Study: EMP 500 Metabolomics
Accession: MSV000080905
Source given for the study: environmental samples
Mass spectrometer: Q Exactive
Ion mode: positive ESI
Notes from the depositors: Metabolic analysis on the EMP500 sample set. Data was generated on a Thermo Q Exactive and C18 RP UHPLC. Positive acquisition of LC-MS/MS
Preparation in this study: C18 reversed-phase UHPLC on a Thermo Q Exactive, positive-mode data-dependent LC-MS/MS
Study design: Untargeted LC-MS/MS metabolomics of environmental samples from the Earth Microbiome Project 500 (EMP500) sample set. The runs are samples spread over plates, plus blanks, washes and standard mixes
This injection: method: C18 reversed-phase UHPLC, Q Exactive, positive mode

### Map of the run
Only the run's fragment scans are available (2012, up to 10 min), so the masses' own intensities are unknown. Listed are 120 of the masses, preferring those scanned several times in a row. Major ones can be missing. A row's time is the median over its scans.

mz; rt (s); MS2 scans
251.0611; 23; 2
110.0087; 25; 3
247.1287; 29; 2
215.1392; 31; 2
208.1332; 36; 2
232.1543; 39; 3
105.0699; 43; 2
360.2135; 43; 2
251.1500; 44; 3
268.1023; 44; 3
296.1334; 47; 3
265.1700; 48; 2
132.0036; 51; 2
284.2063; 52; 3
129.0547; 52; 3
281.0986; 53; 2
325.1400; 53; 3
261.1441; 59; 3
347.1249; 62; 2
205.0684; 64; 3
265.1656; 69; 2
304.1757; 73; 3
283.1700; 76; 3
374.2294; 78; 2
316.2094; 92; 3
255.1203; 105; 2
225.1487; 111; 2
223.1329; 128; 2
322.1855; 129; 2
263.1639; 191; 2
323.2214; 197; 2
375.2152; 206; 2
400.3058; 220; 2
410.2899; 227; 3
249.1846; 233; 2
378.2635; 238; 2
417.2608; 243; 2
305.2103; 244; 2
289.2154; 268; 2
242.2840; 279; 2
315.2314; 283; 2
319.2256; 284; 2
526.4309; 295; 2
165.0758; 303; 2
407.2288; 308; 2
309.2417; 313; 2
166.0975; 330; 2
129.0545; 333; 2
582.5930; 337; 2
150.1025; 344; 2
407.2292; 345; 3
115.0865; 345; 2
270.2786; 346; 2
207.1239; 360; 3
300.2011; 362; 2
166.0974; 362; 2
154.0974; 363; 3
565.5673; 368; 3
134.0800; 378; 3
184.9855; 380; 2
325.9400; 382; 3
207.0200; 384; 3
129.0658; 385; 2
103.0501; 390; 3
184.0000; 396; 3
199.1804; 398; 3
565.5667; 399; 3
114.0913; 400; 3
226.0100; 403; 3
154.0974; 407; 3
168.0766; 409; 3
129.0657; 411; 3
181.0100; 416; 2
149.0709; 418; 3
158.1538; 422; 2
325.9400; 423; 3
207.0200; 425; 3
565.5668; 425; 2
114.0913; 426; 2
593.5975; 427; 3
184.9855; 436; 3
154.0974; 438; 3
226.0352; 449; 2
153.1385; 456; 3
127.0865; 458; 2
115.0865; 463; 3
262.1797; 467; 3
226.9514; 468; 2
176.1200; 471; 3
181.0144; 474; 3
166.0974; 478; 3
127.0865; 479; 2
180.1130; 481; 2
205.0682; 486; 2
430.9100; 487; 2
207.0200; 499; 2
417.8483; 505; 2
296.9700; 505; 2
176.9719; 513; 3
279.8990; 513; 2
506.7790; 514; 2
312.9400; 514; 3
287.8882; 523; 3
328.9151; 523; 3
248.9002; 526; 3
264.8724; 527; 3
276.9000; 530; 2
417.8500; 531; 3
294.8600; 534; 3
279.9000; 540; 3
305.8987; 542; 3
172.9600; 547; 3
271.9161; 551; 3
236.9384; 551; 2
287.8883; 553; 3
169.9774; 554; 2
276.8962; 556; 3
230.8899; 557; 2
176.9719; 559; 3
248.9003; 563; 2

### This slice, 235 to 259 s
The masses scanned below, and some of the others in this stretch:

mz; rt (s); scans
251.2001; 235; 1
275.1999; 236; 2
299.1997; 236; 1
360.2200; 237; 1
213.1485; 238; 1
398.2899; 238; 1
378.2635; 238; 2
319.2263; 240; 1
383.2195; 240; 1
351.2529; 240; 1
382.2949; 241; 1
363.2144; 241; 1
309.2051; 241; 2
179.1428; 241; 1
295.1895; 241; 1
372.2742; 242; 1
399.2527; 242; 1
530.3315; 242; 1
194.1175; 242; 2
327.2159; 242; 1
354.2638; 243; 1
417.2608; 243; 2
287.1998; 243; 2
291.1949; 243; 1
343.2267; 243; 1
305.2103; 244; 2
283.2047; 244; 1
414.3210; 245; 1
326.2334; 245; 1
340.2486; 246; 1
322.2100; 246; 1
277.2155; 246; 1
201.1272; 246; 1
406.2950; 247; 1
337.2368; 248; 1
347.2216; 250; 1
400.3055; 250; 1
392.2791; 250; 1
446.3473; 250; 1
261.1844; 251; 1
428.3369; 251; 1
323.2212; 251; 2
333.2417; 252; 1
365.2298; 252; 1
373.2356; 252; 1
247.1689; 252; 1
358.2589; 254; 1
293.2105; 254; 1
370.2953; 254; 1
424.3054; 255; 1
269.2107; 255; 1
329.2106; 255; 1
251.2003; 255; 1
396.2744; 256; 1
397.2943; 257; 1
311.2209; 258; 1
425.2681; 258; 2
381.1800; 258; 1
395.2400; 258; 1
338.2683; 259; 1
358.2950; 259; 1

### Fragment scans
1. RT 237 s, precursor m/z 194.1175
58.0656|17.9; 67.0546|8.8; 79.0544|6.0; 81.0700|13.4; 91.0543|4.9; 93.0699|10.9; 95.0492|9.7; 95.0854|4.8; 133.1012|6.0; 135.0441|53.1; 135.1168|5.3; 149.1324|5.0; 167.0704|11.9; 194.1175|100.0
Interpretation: Ion formula C11H16NO2+; adduct and structure open.
Annotated peaks:
- m/z 58.0656 C3H8N+
- m/z 67.0546 C5H7+
- m/z 79.0544 C6H7+
- m/z 81.0700 C6H9+
- m/z 91.0543 C7H7+
- m/z 93.0699 C7H9+
- m/z 95.0492 C6H7O+
- m/z 95.0854 C7H11+
- m/z 133.1012 C10H13+
- m/z 135.0441 C8H7O2+
- m/z 135.1168 C10H15+
- m/z 194.1175 precursor

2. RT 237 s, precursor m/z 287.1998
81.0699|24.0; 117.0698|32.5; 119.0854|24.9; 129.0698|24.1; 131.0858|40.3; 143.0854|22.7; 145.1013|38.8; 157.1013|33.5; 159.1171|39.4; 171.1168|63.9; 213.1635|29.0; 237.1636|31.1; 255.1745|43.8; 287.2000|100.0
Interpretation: Ion formula C19H27O2+; adduct and structure open.
Annotated peaks:
- m/z 81.0699 C6H9+
- m/z 117.0698 C9H9+
- m/z 119.0854 C9H11+
- m/z 129.0698 C10H9+
- m/z 131.0858 C10H11+
- m/z 143.0854 C11H11+
- m/z 145.1013 C11H13+
- m/z 157.1013 C12H13+
- m/z 159.1171 C12H15+
- m/z 171.1168 C13H15+
- m/z 213.1635 C16H21+
- m/z 237.1636 C18H21+
- m/z 255.1745 C18H23O+
- m/z 287.2000 precursor

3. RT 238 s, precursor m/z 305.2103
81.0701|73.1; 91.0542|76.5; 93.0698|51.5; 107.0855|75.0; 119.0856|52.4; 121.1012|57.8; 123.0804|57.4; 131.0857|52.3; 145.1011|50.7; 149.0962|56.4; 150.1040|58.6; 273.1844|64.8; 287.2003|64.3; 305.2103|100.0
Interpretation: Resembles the [M+H-H2O]+ spectrum of FA 20:4;O (m/z 303.2319); the precursor differs by +O -CH2. That gives C19H29O3+. The formula is firmer than the structure.
Annotated peaks:
- m/z 81.0701 C6H9+
- m/z 91.0542 C7H7+
- m/z 93.0698 C7H9+
- m/z 107.0855 C8H11+
- m/z 119.0856 C9H11+
- m/z 121.1012 C9H13+
- m/z 123.0804 C8H11O+
- m/z 131.0857 C10H11+
- m/z 145.1011 C11H13+
- m/z 149.0962 C10H13O+
- m/z 287.2003 C19H27O2+
- m/z 305.2103 precursor

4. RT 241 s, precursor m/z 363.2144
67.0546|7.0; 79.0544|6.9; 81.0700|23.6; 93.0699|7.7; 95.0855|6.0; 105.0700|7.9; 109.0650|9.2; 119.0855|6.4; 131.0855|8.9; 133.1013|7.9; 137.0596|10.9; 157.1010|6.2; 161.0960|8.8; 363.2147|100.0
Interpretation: Likely formula C21H30O5 ([M+H]+, ion C21H31O5+).
Annotated peaks:
- m/z 67.0546 C5H7+
- m/z 79.0544 C6H7+
- m/z 81.0700 C6H9+
- m/z 93.0699 C7H9+
- m/z 95.0855 C7H11+
- m/z 105.0700 C8H9+
- m/z 109.0650 C7H9O+
- m/z 119.0855 C9H11+
- m/z 131.0855 C10H11+
- m/z 133.1013 C10H13+
- m/z 137.0596 C8H9O2+
- m/z 157.1010 C12H13+
- m/z 161.0960 C11H13O+
- m/z 363.2147 precursor

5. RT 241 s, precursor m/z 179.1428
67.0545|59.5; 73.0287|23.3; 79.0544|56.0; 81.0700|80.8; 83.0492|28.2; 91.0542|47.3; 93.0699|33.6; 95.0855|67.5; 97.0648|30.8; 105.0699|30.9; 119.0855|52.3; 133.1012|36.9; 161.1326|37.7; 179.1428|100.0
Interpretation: Ion formula C12H19O+; adduct and structure open.
Annotated peaks:
- m/z 67.0545 C5H7+
- m/z 79.0544 C6H7+
- m/z 81.0700 C6H9+
- m/z 83.0492 C5H7O+
- m/z 91.0542 C7H7+
- m/z 93.0699 C7H9+
- m/z 95.0855 C7H11+
- m/z 97.0648 C6H9O+
- m/z 105.0699 C8H9+
- m/z 119.0855 C9H11+
- m/z 133.1012 C10H13+
- m/z 161.1326 C12H17+
- m/z 179.1428 precursor

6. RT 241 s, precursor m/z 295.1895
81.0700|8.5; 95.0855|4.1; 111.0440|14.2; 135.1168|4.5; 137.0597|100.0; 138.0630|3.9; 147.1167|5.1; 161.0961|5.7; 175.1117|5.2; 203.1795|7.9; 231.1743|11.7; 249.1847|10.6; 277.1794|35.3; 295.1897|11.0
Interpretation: Ion formula C17H27O4+; adduct and structure open.
Annotated peaks:
- m/z 81.0700 C6H9+
- m/z 95.0855 C7H11+
- m/z 111.0440 C6H7O2+
- m/z 135.1168 C10H15+
- m/z 137.0597 C8H9O2+
- m/z 147.1167 C11H15+
- m/z 161.0961 C11H13O+
- m/z 175.1117 C12H15O+
- m/z 203.1795 C15H23+
- m/z 231.1743 C16H23O+
- m/z 249.1847 C16H25O2+
- m/z 277.1794 C17H25O3+
- m/z 295.1897 precursor

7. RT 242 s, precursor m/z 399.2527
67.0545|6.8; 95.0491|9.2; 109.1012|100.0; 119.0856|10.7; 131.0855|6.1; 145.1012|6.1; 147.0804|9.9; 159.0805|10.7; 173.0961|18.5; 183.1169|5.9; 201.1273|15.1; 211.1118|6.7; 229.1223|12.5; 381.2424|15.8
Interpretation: Ion formula C25H35O4+; adduct and structure open. Likely class: Prenol lipids.
Annotated peaks:
- m/z 67.0545 C5H7+
- m/z 95.0491 C6H7O+
- m/z 109.1012 C8H13+
- m/z 119.0856 C9H11+
- m/z 131.0855 C10H11+
- m/z 145.1012 C11H13+
- m/z 147.0804 C10H11O+
- m/z 159.0805 C11H11O+
- m/z 173.0961 C12H13O+
- m/z 183.1169 C14H15+
- m/z 201.1273 C14H17O+
- m/z 211.1118 C15H15O+
- m/z 229.1223 C15H17O2+
- m/z 381.2424 C25H33O3+

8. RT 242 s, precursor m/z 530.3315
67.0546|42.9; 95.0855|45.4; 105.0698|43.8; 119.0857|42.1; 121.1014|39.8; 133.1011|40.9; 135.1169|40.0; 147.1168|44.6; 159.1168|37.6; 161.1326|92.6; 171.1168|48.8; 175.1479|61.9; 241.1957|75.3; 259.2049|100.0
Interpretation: Likely formula C27H44O9 ([M+NH4]+, ion C27H48NO9+).
Annotated peaks:
- m/z 67.0546 C5H7+
- m/z 95.0855 C7H11+
- m/z 105.0698 C8H9+
- m/z 119.0857 C9H11+
- m/z 121.1014 C9H13+
- m/z 133.1011 C10H13+
- m/z 135.1169 C10H15+
- m/z 147.1168 C11H15+
- m/z 159.1168 C12H15+
- m/z 161.1326 C12H17+
- m/z 171.1168 C13H15+
- m/z 175.1479 C13H19+
- m/z 241.1957 C18H25+
- m/z 259.2049 C18H27O+

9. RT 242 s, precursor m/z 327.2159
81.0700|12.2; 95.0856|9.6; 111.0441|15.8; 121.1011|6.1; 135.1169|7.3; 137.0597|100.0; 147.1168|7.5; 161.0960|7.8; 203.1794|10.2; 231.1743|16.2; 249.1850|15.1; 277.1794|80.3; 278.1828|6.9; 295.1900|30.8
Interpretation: Likely formula C18H30O5 ([M+H]+, ion C18H31O5+).
Candidates for C18H30O5 [M+H]+, with the chance of each:
- 11-(2-methoxy-3,4-dimethyl-5-oxofuran-2-yl)undecanoic acid, COC1(CCCCCCCCCCC(=O)O)OC(=O)C(C)=C1C, p=0.41
- COC(=O)CCCCCCCCCCC1(O)OC(=O)C(C)=C1C, p=0.11
- other, p=0.48
Annotated peaks:
- m/z 81.0700 C6H9+
- m/z 95.0856 C7H11+
- m/z 111.0441 C6H7O2+
- m/z 121.1011 C9H13+
- m/z 135.1169 C10H15+
- m/z 137.0597 C8H9O2+
- m/z 147.1168 C11H15+
- m/z 161.0960 C11H13O+
- m/z 203.1794 C15H23+
- m/z 231.1743 C16H23O+
- m/z 249.1850 C16H25O2+
- m/z 277.1794 C17H25O3+
- m/z 295.1900 C17H27O4+

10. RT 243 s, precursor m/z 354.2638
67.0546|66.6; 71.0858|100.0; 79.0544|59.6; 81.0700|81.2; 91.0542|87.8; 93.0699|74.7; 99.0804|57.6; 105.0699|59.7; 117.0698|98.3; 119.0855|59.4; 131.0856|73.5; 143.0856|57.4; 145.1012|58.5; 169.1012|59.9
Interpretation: Likely formula C20H32O4 ([M+NH4]+, ion C20H36NO4+).
Annotated peaks:
- m/z 67.0546 C5H7+
- m/z 71.0858 C5H11+
- m/z 79.0544 C6H7+
- m/z 81.0700 C6H9+
- m/z 91.0542 C7H7+
- m/z 93.0699 C7H9+
- m/z 99.0804 C6H11O+
- m/z 105.0699 C8H9+
- m/z 117.0698 C9H9+
- m/z 119.0855 C9H11+
- m/z 131.0856 C10H11+
- m/z 143.0856 C11H11+
- m/z 145.1012 C11H13+
- m/z 169.1012 C13H13+

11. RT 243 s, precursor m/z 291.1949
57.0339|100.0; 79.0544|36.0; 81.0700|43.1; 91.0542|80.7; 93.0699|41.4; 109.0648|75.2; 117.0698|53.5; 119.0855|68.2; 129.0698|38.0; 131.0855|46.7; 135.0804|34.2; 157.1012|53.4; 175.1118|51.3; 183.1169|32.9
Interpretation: Level 3: related to the [M+H]+ ion of nandrolone, CC12CCC3C4=C(CCC3C1CCC2O)CC(=O)CC4, with +O (+15.9949 Da). That gives C18H26O3 ([M+H]+). The scaffold is a hypothesis.
Annotated peaks:
- m/z 79.0544 C6H7+
- m/z 81.0700 C6H9+
- m/z 91.0542 C7H7+
- m/z 93.0699 C7H9+
- m/z 109.0648 C7H9O+
- m/z 117.0698 C9H9+
- m/z 119.0855 C9H11+
- m/z 129.0698 C10H9+
- m/z 131.0855 C10H11+
- m/z 135.0804 C9H11O+
- m/z 157.1012 C12H13+
- m/z 175.1118 C12H15O+

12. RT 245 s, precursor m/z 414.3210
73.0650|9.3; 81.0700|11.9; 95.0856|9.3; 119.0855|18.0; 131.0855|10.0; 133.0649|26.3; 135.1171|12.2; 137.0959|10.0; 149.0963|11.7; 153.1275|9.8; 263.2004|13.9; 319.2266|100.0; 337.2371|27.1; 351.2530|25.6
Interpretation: Ion formula probably C23H44NO5+.
Annotated peaks:
- m/z 73.0650 C4H9O+
- m/z 81.0700 C6H9+
- m/z 95.0856 C7H11+
- m/z 119.0855 C9H11+
- m/z 131.0855 C10H11+
- m/z 133.0649 C9H9O+
- m/z 135.1171 C10H15+
- m/z 137.0959 C9H13O+
- m/z 149.0963 C10H13O+
- m/z 153.1275 C10H17O+
- m/z 319.2266 C20H31O3+
- m/z 337.2371 C20H33O4+
- m/z 351.2530 C21H35O4+

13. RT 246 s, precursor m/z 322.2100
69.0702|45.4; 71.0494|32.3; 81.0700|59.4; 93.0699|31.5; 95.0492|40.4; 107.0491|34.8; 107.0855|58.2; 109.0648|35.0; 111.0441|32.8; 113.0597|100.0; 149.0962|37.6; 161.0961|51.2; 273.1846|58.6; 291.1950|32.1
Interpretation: Fragments with one fitting formula: 107.0855 C8H11+, 93.0699 C7H9+, 81.0700 C6H9+, 71.0494 C4H7O+, 69.0702 C5H9+. No formula scored well. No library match.

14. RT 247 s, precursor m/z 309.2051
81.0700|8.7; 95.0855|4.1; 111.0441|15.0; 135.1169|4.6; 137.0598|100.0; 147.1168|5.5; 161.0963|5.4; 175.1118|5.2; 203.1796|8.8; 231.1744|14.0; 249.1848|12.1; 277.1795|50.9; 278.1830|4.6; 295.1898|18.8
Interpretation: Comes out with scan 9, and the two masses fit one molecule, C18H30O5, as [M+H]+ there and [M+H-H2O]+ here. The ion is then C18H29O4+.
Annotated peaks:
- m/z 81.0700 C6H9+
- m/z 95.0855 C7H11+
- m/z 111.0441 C6H7O2+
- m/z 135.1169 C10H15+
- m/z 137.0598 C8H9O2+
- m/z 147.1168 C11H15+
- m/z 161.0963 C11H13O+
- m/z 175.1118 C12H15O+
- m/z 203.1796 C15H23+
- m/z 231.1744 C16H23O+
- m/z 249.1848 C16H25O2+
- m/z 277.1795 C17H25O3+
- m/z 295.1898 C17H27O4+

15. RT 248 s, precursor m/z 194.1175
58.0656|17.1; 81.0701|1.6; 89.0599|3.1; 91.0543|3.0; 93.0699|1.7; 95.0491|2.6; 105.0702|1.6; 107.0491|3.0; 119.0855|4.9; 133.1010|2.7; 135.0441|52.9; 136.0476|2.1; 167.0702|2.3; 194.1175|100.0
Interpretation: Ion formula C11H16NO2+; adduct and structure open.
Annotated peaks:
- m/z 58.0656 C3H8N+
- m/z 91.0543 C7H7+
- m/z 95.0491 C6H7O+
- m/z 107.0491 C7H7O+
- m/z 119.0855 C9H11+
- m/z 133.1010 C10H13+
- m/z 135.0441 C8H7O2+
- m/z 194.1175 precursor

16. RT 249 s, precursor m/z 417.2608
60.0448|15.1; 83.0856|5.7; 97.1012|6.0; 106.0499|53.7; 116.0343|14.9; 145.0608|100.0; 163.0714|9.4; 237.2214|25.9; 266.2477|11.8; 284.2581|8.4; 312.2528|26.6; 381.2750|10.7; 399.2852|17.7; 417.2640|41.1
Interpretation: Ion formula probably C23H38NaO5+. This spectrum alone may not be enough to confirm it. Some main peaks are unassigned, so the spectrum may be mixed.

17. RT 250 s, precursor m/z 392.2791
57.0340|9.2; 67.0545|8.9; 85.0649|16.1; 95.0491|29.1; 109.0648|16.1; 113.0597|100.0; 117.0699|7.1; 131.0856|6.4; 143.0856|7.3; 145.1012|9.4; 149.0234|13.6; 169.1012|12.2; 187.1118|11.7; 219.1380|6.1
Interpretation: Likely formula C23H34O4 ([M+NH4]+, ion C23H38NO4+).
Annotated peaks:
- m/z 57.0340 C3H5O+
- m/z 67.0545 C5H7+
- m/z 85.0649 C5H9O+
- m/z 95.0491 C6H7O+
- m/z 109.0648 C7H9O+
- m/z 113.0597 C6H9O2+
- m/z 117.0699 C9H9+
- m/z 131.0856 C10H11+
- m/z 143.0856 C11H11+
- m/z 145.1012 C11H13+
- m/z 149.0234 C8H5O3+
- m/z 169.1012 C13H13+
- m/z 187.1118 C13H15O+
- m/z 219.1380 C14H19O2+

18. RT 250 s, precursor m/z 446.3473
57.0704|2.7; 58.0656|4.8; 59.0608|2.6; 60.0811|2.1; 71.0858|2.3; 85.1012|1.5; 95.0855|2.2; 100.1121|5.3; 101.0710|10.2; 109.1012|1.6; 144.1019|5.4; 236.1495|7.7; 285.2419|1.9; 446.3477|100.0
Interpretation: Level 3: LDGTS 14:0 | C24H47NO6 | [M+H]+.
Annotated peaks:
- m/z 57.0704 C4H9+
- m/z 58.0656 C3H8N+
- m/z 71.0858 C5H11+
- m/z 85.1012 C6H13+
- m/z 95.0855 C7H11+
- m/z 100.1121 C6H14N+
- m/z 109.1012 C8H13+
- m/z 144.1019 C7H14NO2+
- m/z 236.1495 C10H22NO5+
- m/z 285.2419 C17H33O3+
- m/z 446.3477 precursor

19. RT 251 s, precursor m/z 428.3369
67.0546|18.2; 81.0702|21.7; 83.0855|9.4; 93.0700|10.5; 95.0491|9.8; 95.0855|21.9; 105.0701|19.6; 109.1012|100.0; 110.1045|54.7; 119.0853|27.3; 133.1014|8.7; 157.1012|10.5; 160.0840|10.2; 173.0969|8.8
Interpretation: Elutes with scan 18, and the two masses fit one molecule, C24H47NO6, as [M+H]+ there and [M+H-H2O]+ here. That would make the ion C24H46NO5+.
Annotated peaks:
- m/z 67.0546 C5H7+
- m/z 81.0702 C6H9+
- m/z 83.0855 C6H11+
- m/z 93.0700 C7H9+
- m/z 95.0491 C6H7O+
- m/z 95.0855 C7H11+
- m/z 105.0701 C8H9+
- m/z 109.1012 C8H13+
- m/z 119.0853 C9H11+
- m/z 133.1014 C10H13+
- m/z 157.1012 C12H13+
- m/z 173.0969 C12H13O+

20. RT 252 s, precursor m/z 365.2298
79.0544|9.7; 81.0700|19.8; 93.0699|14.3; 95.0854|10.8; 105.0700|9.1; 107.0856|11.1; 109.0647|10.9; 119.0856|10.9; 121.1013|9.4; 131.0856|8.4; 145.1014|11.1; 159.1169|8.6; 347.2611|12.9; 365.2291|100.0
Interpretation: Likely formula C19H34O5 ([M+Na]+, ion C19H34NaO5+). Likely class: Fatty Acyls. A better scan would help confirm this.
Annotated peaks:
- m/z 79.0544 C6H7+
- m/z 81.0700 C6H9+
- m/z 93.0699 C7H9+
- m/z 95.0854 C7H11+
- m/z 105.0700 C8H9+
- m/z 107.0856 C8H11+
- m/z 109.0647 C7H9O+
- m/z 119.0856 C9H11+
- m/z 121.1013 C9H13+
- m/z 131.0856 C10H11+
- m/z 145.1014 C11H13+
- m/z 159.1169 C12H15+
- m/z 365.2291 precursor

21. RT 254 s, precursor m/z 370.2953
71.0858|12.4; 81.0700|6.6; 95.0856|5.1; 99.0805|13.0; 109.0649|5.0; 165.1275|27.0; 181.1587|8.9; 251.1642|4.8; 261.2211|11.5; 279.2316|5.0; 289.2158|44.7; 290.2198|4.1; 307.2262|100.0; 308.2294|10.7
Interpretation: Likely formula C21H36O4 ([M+NH4]+, ion C21H40NO4+).
Annotated peaks:
- m/z 71.0858 C5H11+
- m/z 81.0700 C6H9+
- m/z 95.0856 C7H11+
- m/z 99.0805 C6H11O+
- m/z 109.0649 C7H9O+
- m/z 165.1275 C11H17O+
- m/z 181.1587 C12H21O+
- m/z 261.2211 C18H29O+
- m/z 279.2316 C18H31O2+
- m/z 289.2158 C19H29O2+
- m/z 307.2262 C19H31O3+

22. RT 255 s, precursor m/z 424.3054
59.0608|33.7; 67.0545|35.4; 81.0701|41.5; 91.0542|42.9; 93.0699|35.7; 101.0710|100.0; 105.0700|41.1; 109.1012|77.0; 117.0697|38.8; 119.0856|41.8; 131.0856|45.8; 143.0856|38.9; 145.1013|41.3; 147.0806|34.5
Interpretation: Likely formula C24H38O5 ([M+NH4]+, ion C24H42NO5+).
Annotated peaks:
- m/z 67.0545 C5H7+
- m/z 81.0701 C6H9+
- m/z 91.0542 C7H7+
- m/z 93.0699 C7H9+
- m/z 105.0700 C8H9+
- m/z 109.1012 C8H13+
- m/z 117.0697 C9H9+
- m/z 119.0856 C9H11+
- m/z 131.0856 C10H11+
- m/z 143.0856 C11H11+
- m/z 145.1013 C11H13+
- m/z 147.0806 C10H11O+

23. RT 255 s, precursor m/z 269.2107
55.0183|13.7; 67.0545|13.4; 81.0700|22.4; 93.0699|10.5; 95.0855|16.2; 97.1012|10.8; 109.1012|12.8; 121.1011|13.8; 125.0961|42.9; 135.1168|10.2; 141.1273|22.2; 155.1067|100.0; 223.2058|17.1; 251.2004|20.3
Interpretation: A weak lead: FA 16:2;O, C16H28O3, [M+H]+.
Annotated peaks:
- m/z 55.0183 C3H3O+
- m/z 67.0545 C5H7+
- m/z 81.0700 C6H9+
- m/z 93.0699 C7H9+
- m/z 95.0855 C7H11+
- m/z 97.1012 C7H13+
- m/z 109.1012 C8H13+
- m/z 121.1011 C9H13+
- m/z 125.0961 C8H13O+
- m/z 135.1168 C10H15+
- m/z 141.1273 C9H17O+
- m/z 155.1067 C9H15O2+
- m/z 223.2058 C15H27O+
- m/z 251.2004 C16H27O2+

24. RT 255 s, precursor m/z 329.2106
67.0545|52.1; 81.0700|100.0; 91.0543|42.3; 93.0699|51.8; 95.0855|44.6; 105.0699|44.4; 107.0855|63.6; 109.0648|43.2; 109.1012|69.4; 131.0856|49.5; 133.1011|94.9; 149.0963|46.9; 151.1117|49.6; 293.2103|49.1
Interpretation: Likely formula C21H28O3 ([M+H]+, ion C21H29O3+).
Candidates for C21H28O3 [M+H]+, with the chance of each:
- COC(=O)C=C(C)C=CC=C(C)C=CC1=C(C)C(=O)CCC1(C)C, p=0.08
- Pyrethrin I, C=CC=CCC1=C(C)C(OC(=O)C2C(C=C(C)C)C2(C)C)CC1=O, p=0.07
- CC(C=CC1=C(C)C(=O)C(C)CC1(C)C)=CC=CC(C)=CC(=O)O, p=0.06
- other, p=0.79
Annotated peaks:
- m/z 67.0545 C5H7+
- m/z 81.0700 C6H9+
- m/z 91.0543 C7H7+
- m/z 93.0699 C7H9+
- m/z 95.0855 C7H11+
- m/z 105.0699 C8H9+
- m/z 107.0855 C8H11+
- m/z 109.0648 C7H9O+
- m/z 109.1012 C8H13+
- m/z 131.0856 C10H11+
- m/z 133.1011 C10H13+
- m/z 149.0963 C10H13O+
- m/z 151.1117 C10H15O+

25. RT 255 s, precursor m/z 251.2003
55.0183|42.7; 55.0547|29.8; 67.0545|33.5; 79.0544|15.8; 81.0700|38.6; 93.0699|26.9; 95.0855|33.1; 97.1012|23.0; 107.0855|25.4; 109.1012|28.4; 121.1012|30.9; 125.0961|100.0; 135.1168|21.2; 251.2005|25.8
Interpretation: Comes out with scan 23, and the two masses fit one molecule, C16H28O3, as [M+H]+ there and [M+H-H2O]+ here. So this ion is probably C16H27O2+.
Annotated peaks:
- m/z 55.0183 C3H3O+
- m/z 55.0547 C4H7+
- m/z 67.0545 C5H7+
- m/z 79.0544 C6H7+
- m/z 81.0700 C6H9+
- m/z 93.0699 C7H9+
- m/z 95.0855 C7H11+
- m/z 97.1012 C7H13+
- m/z 107.0855 C8H11+
- m/z 109.1012 C8H13+
- m/z 121.1012 C9H13+
- m/z 125.0961 C8H13O+
- m/z 135.1168 C10H15+
- m/z 251.2005 precursor

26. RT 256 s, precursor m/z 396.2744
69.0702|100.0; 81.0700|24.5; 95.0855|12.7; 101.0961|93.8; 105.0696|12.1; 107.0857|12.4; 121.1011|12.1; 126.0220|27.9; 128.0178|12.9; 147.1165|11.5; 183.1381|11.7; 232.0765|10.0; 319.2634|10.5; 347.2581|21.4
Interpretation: Likely formula C22H34O5 ([M+NH4]+, ion C22H38NO5+).
Annotated peaks:
- m/z 69.0702 C5H9+
- m/z 81.0700 C6H9+
- m/z 95.0855 C7H11+
- m/z 101.0961 C6H13O+
- m/z 105.0696 C8H9+
- m/z 107.0857 C8H11+
- m/z 121.1011 C9H13+
- m/z 147.1165 C11H15+
- m/z 183.1381 C11H19O2+
- m/z 319.2634 C21H35O2+

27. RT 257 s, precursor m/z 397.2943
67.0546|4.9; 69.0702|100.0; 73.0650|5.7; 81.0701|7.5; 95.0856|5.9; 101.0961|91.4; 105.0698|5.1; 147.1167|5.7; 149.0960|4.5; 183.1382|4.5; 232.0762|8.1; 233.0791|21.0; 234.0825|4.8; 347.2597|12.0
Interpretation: Likely formula C23H40O5 ([M+H]+, ion C23H41O5+).
Annotated peaks:
- m/z 67.0546 C5H7+
- m/z 69.0702 C5H9+
- m/z 73.0650 C4H9O+
- m/z 81.0701 C6H9+
- m/z 95.0856 C7H11+
- m/z 101.0961 C6H13O+
- m/z 105.0698 C8H9+
- m/z 147.1167 C11H15+
- m/z 149.0960 C10H13O+
- m/z 183.1382 C11H19O2+
- m/z 347.2597 C22H35O3+

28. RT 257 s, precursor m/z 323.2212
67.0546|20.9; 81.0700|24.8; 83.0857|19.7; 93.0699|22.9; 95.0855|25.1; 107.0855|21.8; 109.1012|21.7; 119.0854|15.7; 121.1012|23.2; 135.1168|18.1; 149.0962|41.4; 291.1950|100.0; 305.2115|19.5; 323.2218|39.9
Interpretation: Ion formula C19H31O4+; adduct and structure open.
Annotated peaks:
- m/z 67.0546 C5H7+
- m/z 81.0700 C6H9+
- m/z 83.0857 C6H11+
- m/z 93.0699 C7H9+
- m/z 95.0855 C7H11+
- m/z 107.0855 C8H11+
- m/z 109.1012 C8H13+
- m/z 119.0854 C9H11+
- m/z 121.1012 C9H13+
- m/z 135.1168 C10H15+
- m/z 149.0962 C10H13O+
- m/z 291.1950 C18H27O3+
- m/z 305.2115 C19H29O3+
- m/z 323.2218 precursor

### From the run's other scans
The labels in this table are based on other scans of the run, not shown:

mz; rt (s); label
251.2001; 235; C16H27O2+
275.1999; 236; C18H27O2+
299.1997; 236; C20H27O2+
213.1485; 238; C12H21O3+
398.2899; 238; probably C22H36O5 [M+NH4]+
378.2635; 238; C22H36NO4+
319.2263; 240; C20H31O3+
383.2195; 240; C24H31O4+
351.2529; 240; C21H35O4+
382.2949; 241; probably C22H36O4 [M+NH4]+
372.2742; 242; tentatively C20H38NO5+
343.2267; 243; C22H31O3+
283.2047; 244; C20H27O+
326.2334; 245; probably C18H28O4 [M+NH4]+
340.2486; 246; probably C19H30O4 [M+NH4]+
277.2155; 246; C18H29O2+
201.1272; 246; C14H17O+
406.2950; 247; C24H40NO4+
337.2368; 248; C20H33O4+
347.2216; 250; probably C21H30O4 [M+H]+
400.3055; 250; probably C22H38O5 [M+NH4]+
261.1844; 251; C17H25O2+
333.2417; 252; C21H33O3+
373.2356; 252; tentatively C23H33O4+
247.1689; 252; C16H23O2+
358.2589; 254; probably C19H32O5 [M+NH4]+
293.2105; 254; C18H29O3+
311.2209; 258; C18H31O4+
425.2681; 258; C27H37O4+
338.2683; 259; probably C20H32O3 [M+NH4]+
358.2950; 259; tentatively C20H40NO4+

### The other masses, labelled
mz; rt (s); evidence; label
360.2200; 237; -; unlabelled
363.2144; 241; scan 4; probably C21H30O5 [M+H]+
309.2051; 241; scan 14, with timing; probably [M+H-H2O]+ of the molecule that gives 327.2159 (C18H30O5)
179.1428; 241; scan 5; C12H19O+
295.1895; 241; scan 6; C17H27O4+
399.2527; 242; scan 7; C25H35O4+
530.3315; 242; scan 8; probably C27H44O9 [M+NH4]+
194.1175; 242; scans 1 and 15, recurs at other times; C11H16NO2+ (perhaps background, or a peak's tail)
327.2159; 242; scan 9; probably C18H30O5 [M+H]+
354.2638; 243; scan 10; probably C20H32O4 [M+NH4]+
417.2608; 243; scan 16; tentatively C23H38NaO5+ (the spectrum may be mixed)
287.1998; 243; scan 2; C19H27O2+
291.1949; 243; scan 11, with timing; probably [M+H-H2O]+ of the molecule that gives 326.2334 (C18H28O4)
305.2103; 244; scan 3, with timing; probably [M+H-H2O]+ of the molecule that gives 340.2486 (C19H30O4)
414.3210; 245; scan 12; tentatively C23H44NO5+
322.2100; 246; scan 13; unlabelled
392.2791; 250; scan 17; probably C23H34O4 [M+NH4]+
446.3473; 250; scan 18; LDGTS 14:0, C24H47NO6 [M+H]+
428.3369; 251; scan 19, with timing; probably [M+H-H2O]+ of the molecule that gives 446.3473 (LDGTS 14:0)
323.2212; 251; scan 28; C19H31O4+
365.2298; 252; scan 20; probably C19H34O5 [M+Na]+
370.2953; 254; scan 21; probably C21H36O4 [M+NH4]+
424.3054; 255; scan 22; probably C24H38O5 [M+NH4]+
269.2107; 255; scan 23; tentatively FA 16:2;O, C16H28O3 [M+H]+
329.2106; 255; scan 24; probably C21H28O3 [M+H]+
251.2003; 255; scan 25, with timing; probably [M+H-H2O]+ of the molecule that gives 269.2107 (tentatively FA 16:2;O)
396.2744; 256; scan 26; probably C22H34O5 [M+NH4]+
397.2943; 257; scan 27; probably C23H40O5 [M+H]+
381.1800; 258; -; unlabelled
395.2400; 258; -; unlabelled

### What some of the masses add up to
- At 242 s, 2 masses probably come from one molecule, C18H30O5: 327.2159 [M+H]+ and 309.2051 [M+H-H2O]+.
- At 245 s, 2 masses probably come from one molecule, C18H28O4: 326.2334 [M+NH4]+ and 291.1949 [M+H-H2O]+.
- At 246 s, 2 masses probably come from one molecule, C19H30O4: 340.2486 [M+NH4]+ and 305.2103 [M+H-H2O]+.
- At 250 s, 2 masses probably come from one molecule, LDGTS 14:0 (C24H47NO6): 446.3473 [M+H]+ and 428.3369 [M+H-H2O]+.
- At 255 s, 2 masses probably come from one molecule, tentatively FA 16:2;O (C16H28O3): 269.2107 [M+H]+ and 251.2003 [M+H-H2O]+.